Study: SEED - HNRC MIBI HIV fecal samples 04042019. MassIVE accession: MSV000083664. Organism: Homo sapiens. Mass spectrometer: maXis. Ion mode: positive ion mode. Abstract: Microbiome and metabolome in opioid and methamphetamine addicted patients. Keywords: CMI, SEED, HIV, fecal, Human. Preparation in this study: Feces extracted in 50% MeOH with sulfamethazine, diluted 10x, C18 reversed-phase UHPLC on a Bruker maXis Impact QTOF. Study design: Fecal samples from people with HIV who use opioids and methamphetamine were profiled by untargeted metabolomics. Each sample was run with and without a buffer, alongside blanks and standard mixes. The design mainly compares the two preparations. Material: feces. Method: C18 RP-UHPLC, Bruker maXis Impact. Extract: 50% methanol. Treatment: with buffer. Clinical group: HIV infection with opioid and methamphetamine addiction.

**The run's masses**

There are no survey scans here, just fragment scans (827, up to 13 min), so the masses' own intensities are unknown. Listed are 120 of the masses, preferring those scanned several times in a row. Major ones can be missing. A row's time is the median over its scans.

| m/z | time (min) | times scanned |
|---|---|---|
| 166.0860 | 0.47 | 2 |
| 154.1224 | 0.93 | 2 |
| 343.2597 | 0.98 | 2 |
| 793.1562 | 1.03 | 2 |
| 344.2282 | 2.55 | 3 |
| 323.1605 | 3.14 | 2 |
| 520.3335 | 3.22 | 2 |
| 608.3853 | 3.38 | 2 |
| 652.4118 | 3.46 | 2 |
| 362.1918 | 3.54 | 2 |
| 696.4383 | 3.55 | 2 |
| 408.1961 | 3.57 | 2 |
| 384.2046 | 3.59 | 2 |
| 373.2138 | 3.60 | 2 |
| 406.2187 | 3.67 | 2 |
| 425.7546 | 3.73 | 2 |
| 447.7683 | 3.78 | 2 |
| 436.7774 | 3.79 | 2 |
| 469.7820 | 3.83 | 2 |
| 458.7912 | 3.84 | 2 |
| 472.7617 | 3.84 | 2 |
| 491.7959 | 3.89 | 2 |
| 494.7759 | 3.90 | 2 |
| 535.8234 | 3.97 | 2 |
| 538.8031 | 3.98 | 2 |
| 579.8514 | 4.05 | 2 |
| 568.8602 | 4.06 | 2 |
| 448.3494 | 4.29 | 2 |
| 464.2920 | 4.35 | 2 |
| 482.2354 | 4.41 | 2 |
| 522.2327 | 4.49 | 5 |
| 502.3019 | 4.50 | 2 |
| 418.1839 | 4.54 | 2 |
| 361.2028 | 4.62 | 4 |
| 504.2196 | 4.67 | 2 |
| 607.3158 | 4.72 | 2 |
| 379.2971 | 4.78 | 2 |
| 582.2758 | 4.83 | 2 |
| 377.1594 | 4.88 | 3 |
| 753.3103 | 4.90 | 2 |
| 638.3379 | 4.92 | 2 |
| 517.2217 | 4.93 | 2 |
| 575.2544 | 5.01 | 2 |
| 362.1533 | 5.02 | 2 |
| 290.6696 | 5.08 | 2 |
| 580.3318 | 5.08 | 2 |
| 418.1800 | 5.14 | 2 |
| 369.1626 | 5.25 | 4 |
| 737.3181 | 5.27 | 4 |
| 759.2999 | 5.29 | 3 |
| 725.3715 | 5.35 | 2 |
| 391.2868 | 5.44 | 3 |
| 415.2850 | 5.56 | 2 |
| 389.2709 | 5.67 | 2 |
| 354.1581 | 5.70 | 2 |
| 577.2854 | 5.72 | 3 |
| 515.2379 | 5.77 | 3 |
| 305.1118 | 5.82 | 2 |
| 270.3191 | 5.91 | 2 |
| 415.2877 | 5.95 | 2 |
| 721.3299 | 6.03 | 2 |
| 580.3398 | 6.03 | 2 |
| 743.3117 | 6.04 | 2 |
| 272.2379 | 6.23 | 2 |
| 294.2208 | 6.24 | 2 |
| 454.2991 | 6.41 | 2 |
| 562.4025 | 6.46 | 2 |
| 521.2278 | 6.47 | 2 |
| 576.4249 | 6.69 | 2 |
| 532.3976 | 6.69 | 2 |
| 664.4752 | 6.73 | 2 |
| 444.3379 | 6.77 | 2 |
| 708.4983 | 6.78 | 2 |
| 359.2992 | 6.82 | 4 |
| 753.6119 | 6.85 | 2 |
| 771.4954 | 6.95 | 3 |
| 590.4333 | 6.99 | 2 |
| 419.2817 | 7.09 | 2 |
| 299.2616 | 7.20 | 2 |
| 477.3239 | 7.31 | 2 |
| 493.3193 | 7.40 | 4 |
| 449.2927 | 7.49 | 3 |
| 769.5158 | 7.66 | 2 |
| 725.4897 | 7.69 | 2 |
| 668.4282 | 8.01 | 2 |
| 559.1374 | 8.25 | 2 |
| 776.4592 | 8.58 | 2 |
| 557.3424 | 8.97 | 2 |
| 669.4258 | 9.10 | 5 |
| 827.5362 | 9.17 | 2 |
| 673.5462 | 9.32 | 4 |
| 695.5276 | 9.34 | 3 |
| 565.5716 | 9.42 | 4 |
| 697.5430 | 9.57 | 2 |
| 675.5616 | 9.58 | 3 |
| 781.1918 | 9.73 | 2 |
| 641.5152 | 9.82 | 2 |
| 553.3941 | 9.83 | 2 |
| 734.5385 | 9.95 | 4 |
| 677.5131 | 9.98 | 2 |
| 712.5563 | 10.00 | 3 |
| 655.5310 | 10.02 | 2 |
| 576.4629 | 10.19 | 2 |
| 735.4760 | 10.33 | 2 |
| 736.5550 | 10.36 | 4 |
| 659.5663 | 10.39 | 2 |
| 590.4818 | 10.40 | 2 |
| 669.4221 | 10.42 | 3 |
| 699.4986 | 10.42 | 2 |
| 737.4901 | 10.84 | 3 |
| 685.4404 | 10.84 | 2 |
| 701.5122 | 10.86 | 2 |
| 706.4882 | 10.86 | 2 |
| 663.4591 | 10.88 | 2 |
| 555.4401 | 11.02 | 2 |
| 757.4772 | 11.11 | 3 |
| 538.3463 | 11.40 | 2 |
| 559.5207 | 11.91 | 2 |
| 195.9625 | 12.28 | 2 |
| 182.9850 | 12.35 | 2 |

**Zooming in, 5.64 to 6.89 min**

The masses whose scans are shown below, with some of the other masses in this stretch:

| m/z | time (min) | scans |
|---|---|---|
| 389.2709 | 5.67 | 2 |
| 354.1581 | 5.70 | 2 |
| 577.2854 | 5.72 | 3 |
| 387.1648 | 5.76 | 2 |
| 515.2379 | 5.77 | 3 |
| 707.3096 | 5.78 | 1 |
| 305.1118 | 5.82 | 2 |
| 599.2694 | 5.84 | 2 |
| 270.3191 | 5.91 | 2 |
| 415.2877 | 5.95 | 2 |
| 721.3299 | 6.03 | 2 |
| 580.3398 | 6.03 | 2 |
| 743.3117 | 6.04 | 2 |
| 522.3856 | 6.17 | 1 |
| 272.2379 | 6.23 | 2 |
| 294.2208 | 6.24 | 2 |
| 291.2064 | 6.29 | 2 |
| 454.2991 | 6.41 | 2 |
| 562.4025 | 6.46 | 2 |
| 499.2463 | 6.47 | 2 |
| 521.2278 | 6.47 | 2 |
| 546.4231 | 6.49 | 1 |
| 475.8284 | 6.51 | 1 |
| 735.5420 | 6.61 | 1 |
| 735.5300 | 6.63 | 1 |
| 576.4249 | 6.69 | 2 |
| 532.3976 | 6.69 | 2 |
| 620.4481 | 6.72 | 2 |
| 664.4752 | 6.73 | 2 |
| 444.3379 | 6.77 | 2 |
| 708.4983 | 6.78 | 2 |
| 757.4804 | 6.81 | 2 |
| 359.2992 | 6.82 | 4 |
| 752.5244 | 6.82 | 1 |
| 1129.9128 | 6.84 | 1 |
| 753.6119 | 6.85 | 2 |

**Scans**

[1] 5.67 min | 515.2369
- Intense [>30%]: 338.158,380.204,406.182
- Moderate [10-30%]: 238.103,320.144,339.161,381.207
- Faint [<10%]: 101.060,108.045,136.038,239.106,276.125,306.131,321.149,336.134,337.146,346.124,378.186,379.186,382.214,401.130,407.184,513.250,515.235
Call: Likely formula C31H31FN2O4 ([M+H]+, ion C31H32FN2O4+). Confidence 0.84.
Structure candidates for C31H31FN2O4 [M+H]+, most likely first:
- CC(C)c1c(C(=O)Nc2ccc(O)cc2)c(-c2ccccc2)c(-c2ccc(F)cc2)n1CCCCC(=O)O (in silico) 0.16
- not listed 0.84
Assigned peaks:
- 238.103 C16H13FN+
- 306.131 C20H17FNO+
- 338.158 C21H21FNO2+
- 346.124 C22H17FNO2+
- 380.204 C24H27FNO2+
- 515.235 C31H32FN2O4+ (precursor)

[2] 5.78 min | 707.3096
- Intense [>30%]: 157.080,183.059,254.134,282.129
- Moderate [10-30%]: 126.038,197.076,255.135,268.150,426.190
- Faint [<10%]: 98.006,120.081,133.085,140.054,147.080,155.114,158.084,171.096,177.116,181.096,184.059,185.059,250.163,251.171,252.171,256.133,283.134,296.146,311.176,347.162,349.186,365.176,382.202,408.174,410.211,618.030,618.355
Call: Likely formula C36H46N6O5S2 ([M+H]+, ion C36H47N6O5S2+). Confidence 0.98. Likely class: Carboxylic acids and derivatives.
Structure candidates for C36H46N6O5S2 [M+H]+, most likely first:
- CCc1nc(CN(C)C(=O)NC(C(=O)NC(Cc2ccccc2)CC(O)C(Cc2ccccc2)NC(=O)OCc2cncs2)C(C)C)cs1 0.47
- not listed 0.53
Assigned peaks:
- 98.006 C4H4NS+
- 126.038 C6H8NS+
- 157.080 C7H13N2S+
- 171.096 C8H15N2S+
- 181.096 C9H13N2O2+
- 183.059 C8H11N2OS+
- 251.171 C9H23N4O4+
- 252.171 C13H22N3O2+

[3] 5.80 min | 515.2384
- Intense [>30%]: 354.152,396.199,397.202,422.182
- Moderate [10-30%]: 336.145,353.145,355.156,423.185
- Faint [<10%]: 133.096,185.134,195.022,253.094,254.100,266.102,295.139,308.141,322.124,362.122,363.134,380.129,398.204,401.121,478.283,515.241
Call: Likely formula C31H31FN2O4 ([M+H]+, ion C31H32FN2O4+). This scan alone may not settle the call. Confidence 0.79.
Structure candidates for C31H31FN2O4 [M+H]+, most likely first:
- CC(C)c1c(C(=O)Nc2ccc(O)cc2)c(-c2ccccc2)c(-c2ccc(F)cc2)n1CCCCC(=O)O (in silico) 0.12
- not listed 0.88
Assigned peaks:
- 353.145 C24H18FN2+

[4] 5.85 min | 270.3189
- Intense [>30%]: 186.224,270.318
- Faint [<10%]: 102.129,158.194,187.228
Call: Ion formula C18H40N+; adduct and structure open. This scan alone may not settle the call.

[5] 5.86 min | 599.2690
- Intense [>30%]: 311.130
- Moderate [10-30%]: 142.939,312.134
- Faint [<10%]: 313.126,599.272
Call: Tentative composition C34H37N4O6+. What was isolated is the M+2 isotope of that ion. Confidence 0.57.

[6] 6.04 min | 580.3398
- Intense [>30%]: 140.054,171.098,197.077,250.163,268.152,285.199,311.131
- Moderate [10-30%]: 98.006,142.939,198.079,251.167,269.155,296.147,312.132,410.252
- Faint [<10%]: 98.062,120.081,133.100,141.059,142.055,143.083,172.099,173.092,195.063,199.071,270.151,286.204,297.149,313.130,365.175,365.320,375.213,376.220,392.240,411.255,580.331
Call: Tentatively CC(C)c1nc(CN(C)C(=O)NC(C(=O)NC(Cc2ccccc2)CC(O)C(N)Cc2ccccc2)C(C)C)cs1 or a related isomer (C32H45N5O3S, [M+H]+). Confidence 0.52.
Structure candidates for C32H45N5O3S [M+H]+, most likely first:
- CC(C)c1nc(CN(C)C(=O)NC(C(=O)NC(Cc2ccccc2)CC(O)C(N)Cc2ccccc2)C(C)C)cs1 0.45
- not listed 0.55
Assigned peaks:
- 98.006 C4H4NS+
- 120.081 C8H10N+
- 140.054 C7H10NS+
- 250.163 C15H24NS+
- 285.199 C15H29N2OS+
- 296.147 C19H22NS+
- 580.331 C32H46N5O3S+ (precursor)

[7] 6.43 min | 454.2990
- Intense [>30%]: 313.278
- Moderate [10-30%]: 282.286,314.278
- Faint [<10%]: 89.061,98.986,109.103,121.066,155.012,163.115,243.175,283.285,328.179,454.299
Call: Mass differences fit C2H8NO4P to 313.278. Low-mass fragments fit 89.061 C4H9O2+.

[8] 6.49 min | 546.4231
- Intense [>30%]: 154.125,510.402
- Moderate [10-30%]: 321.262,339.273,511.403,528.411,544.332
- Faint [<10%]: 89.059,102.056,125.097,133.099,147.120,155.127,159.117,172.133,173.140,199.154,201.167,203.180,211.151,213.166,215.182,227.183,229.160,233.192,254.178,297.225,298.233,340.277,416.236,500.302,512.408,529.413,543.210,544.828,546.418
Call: Mass differences fit H2O to 528.411, 2 H2O to 510.402.

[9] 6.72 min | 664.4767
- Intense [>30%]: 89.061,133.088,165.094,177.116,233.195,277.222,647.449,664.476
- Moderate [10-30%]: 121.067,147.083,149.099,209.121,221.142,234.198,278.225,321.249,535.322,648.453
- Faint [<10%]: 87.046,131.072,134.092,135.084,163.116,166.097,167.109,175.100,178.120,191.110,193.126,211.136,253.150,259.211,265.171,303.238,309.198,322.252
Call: Candidate ion formulas, none certain: C35H70NO8S+ 0.12. Mass differences fit NH3 to 647.449.

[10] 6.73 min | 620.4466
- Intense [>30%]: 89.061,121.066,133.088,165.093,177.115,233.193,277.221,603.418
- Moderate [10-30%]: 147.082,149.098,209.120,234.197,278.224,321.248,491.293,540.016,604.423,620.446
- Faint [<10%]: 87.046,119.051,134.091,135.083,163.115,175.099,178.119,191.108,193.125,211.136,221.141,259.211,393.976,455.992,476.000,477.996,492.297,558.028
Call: Mass differences fit NH3 to 603.418. Low-mass fragments fit 89.061 C4H9O2+.

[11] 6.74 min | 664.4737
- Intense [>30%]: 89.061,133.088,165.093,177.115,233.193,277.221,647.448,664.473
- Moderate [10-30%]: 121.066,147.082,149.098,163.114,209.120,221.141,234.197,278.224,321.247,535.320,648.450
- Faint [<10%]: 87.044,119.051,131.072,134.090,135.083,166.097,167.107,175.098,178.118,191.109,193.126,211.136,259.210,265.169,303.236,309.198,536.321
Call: Mass differences fit NH3 to 647.448. Low-mass fragments fit 89.061 C4H9O2+, 87.044 C4H7O2+.

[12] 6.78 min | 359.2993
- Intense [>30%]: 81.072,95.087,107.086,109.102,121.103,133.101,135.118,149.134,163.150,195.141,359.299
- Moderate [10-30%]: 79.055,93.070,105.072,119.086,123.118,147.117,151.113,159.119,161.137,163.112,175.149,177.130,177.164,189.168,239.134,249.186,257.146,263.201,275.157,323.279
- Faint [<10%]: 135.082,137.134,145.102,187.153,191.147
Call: [M+H-H2O]+ of C24H40O3; best candidate, uncertain: Lithocholic acid, CC(CCC(=O)O)C1CCC2C3CCC4CC(O)CCC4(C)C3CCC12C. Confidence 0.60.
Structure candidates for C24H40O3 [M+H-H2O]+, most likely first:
- Lithocholic acid, CC(CCC(=O)O)C1CCC2C3CCC4CC(O)CCC4(C)C3CCC12C 0.60
- CC(CCC(=O)O)C1CCC2C3CCC4CCCC(O)C4(C)C3CCC12C 0.04
- 7alpha-Hydroxy-5beta-cholan-24-oic Acid, CC(CCC(=O)O)C1CCC2C3C(O)CC4CCCCC4(C)C3CCC12C 0.03
- not listed 0.33
Assigned peaks:
- 79.055 C6H7+
- 93.070 C7H9+
- 95.087 C7H11+
- 107.086 C8H11+
- 109.102 C8H13+
- 119.086 C9H11+
- 121.103 C9H13+
- 123.118 C9H15+
- 133.101 C10H13+
- 135.118 C10H15+
- 137.134 C10H17+
- 145.102 C11H13+
- 147.117 C11H15+
- 151.113 C10H15O+
- 163.112 C11H15O+
- 175.149 C13H19+
- 177.164 C13H21+
- 249.186 C16H25O2+
- 263.201 C17H27O2+ loss of C7H12

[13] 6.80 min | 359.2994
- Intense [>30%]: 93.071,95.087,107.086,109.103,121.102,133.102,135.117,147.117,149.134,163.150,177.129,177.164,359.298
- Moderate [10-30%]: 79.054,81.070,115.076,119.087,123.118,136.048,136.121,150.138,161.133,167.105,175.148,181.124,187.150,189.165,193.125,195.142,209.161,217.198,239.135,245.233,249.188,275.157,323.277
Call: [M+H-H2O]+ of C24H40O3; best candidate, uncertain: Lithocholic acid, CC(CCC(=O)O)C1CCC2C3CCC4CC(O)CCC4(C)C3CCC12C. Confidence 0.59.
Structure candidates for C24H40O3 [M+H-H2O]+, most likely first:
- Lithocholic acid, CC(CCC(=O)O)C1CCC2C3CCC4CC(O)CCC4(C)C3CCC12C 0.59
- CC(CCC(=O)O)C1CCC2C3CCC4CCCC(O)C4(C)C3CCC12C 0.04
- 7alpha-Hydroxy-5beta-cholan-24-oic Acid, CC(CCC(=O)O)C1CCC2C3C(O)CC4CCCCC4(C)C3CCC12C 0.03
- not listed 0.34
Assigned peaks:
- 79.054 C6H7+
- 81.070 C6H9+
- 93.071 C7H9+
- 95.087 C7H11+
- 107.086 C8H11+
- 115.076 C6H11O2+
- 121.102 C9H13+
- 123.118 C9H15+
- 133.102 C10H13+
- 135.117 C10H15+
- 147.117 C11H15+
- 161.133 C12H17+
- 167.105 C10H15O2+
- 175.148 C13H19+
- 177.164 C13H21+
- 181.124 C11H17O2+
- 189.165 C14H21+
- 359.298 C24H39O2+ (precursor)

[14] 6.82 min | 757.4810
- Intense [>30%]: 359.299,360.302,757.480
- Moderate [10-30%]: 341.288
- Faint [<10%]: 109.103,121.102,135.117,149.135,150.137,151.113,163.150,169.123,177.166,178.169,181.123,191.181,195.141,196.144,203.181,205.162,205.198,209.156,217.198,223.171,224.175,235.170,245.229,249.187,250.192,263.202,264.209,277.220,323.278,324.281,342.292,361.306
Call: Low-mass fragments fit 135.117 C10H15+, 109.103 C8H13+.

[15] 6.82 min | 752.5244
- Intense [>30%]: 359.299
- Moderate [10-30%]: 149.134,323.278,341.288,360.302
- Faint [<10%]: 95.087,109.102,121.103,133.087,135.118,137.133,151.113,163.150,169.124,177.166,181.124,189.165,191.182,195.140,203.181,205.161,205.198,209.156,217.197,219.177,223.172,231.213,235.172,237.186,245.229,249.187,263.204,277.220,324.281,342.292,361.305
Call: Tentative composition C38H74NO13+. This scan alone may not settle the call. Confidence 0.87.
Assigned peaks:
- 135.118 C10H15+
- 149.134 C11H17+

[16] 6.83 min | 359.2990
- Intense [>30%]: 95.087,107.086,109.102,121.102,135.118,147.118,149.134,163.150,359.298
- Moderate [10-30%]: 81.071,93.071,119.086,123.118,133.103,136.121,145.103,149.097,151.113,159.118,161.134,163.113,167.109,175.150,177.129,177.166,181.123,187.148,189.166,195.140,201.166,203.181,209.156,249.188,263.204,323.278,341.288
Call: Candidate ion formulas, none certain: C21H43O2S+ 0.09. Mass differences fit H2O to 341.288, 2 H2O to 323.278. Low-mass fragments fit 149.134 C11H17+, 135.118 C10H15+, 123.118 C9H15+, 121.102 C9H13+, 109.102 C8H13+, 107.086 C8H11+, 95.087 C7H11+, 93.071 C7H9+, 81.071 C6H9+.

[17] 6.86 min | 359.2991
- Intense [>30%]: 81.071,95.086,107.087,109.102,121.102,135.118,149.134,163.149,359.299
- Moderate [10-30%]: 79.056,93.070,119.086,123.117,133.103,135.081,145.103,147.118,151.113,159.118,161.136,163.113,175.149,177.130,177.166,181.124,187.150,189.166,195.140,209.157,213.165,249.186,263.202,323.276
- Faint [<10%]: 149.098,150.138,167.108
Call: [M+H-H2O]+ of C24H40O3; best candidate, uncertain: Lithocholic acid, CC(CCC(=O)O)C1CCC2C3CCC4CC(O)CCC4(C)C3CCC12C. Confidence 0.60.
Structure candidates for C24H40O3 [M+H-H2O]+, most likely first:
- Lithocholic acid, CC(CCC(=O)O)C1CCC2C3CCC4CC(O)CCC4(C)C3CCC12C 0.60
- CC(CCC(=O)O)C1CCC2C3CCC4CCCC(O)C4(C)C3CCC12C 0.04
- 7alpha-Hydroxy-5beta-cholan-24-oic Acid, CC(CCC(=O)O)C1CCC2C3C(O)CC4CCCCC4(C)C3CCC12C 0.03
- not listed 0.33
Assigned peaks:
- 81.071 C6H9+
- 93.070 C7H9+
- 95.086 C7H11+
- 107.087 C8H11+
- 109.102 C8H13+
- 119.086 C9H11+
- 121.102 C9H13+
- 123.117 C9H15+
- 135.081 C9H11O+
- 135.118 C10H15+
- 151.113 C10H15O+
- 159.118 C12H15+
- 163.149 C12H19+
- 175.149 C13H19+
- 181.124 C11H17O2+
- 187.150 C14H19+
- 213.165 C16H21+
- 249.186 C16H25O2+
- 263.202 C17H27O2+ loss of C7H12
- 323.276 C24H35+ loss of 2 H2O

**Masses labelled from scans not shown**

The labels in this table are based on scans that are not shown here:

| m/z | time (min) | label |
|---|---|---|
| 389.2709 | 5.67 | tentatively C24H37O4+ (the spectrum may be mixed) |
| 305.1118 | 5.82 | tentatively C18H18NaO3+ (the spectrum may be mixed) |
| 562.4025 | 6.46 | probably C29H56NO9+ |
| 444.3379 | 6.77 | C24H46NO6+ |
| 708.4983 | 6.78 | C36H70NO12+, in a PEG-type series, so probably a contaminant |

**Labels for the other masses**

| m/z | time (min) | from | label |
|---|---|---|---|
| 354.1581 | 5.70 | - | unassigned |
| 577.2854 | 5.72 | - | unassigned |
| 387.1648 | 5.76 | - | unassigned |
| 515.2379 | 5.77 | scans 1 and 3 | probably C31H31FN2O4 [M+H]+ |
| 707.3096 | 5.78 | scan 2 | probably C36H46N6O5S2 [M+H]+ |
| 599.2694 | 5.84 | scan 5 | perhaps an isotope peak of C34H37N4O6+ |
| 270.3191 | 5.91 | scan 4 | probably C18H40N+ |
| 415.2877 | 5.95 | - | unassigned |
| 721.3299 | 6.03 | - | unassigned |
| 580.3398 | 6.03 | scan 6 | tentatively CC(C)c1nc(CN(C)C(=O)NC(C(=O)NC(Cc2ccccc2)CC(O)C(N)Cc2ccccc2)C(C)C)cs1 or an isomer, C32H45N5O3S [M+H]+ |
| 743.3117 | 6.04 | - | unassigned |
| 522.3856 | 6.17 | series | likely a PEG-type polymer or detergent, one of a series 44.026 Da apart in neutral mass |
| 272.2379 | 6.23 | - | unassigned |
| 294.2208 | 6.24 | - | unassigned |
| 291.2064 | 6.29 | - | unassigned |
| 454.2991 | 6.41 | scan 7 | unassigned |
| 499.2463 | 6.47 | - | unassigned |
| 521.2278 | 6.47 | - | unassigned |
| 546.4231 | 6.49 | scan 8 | unassigned |
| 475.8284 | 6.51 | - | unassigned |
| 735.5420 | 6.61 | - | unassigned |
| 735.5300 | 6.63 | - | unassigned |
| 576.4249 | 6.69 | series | likely a PEG-type polymer or detergent, one of a series 44.026 Da apart in neutral mass |
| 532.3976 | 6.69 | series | likely a PEG-type polymer or detergent, one of a series 44.026 Da apart in neutral mass |
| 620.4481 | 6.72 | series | likely a PEG-type polymer or detergent, one of a series 44.026 Da apart in neutral mass |
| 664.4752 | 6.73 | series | likely a PEG-type polymer or detergent, one of a series 44.026 Da apart in neutral mass |
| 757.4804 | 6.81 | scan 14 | unassigned |
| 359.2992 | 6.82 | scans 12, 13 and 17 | tentatively Lithocholic acid, C24H40O3 [M+H-H2O]+ |
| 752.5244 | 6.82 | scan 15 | tentatively C38H74NO13+, in a PEG-type series, so probably a contaminant |
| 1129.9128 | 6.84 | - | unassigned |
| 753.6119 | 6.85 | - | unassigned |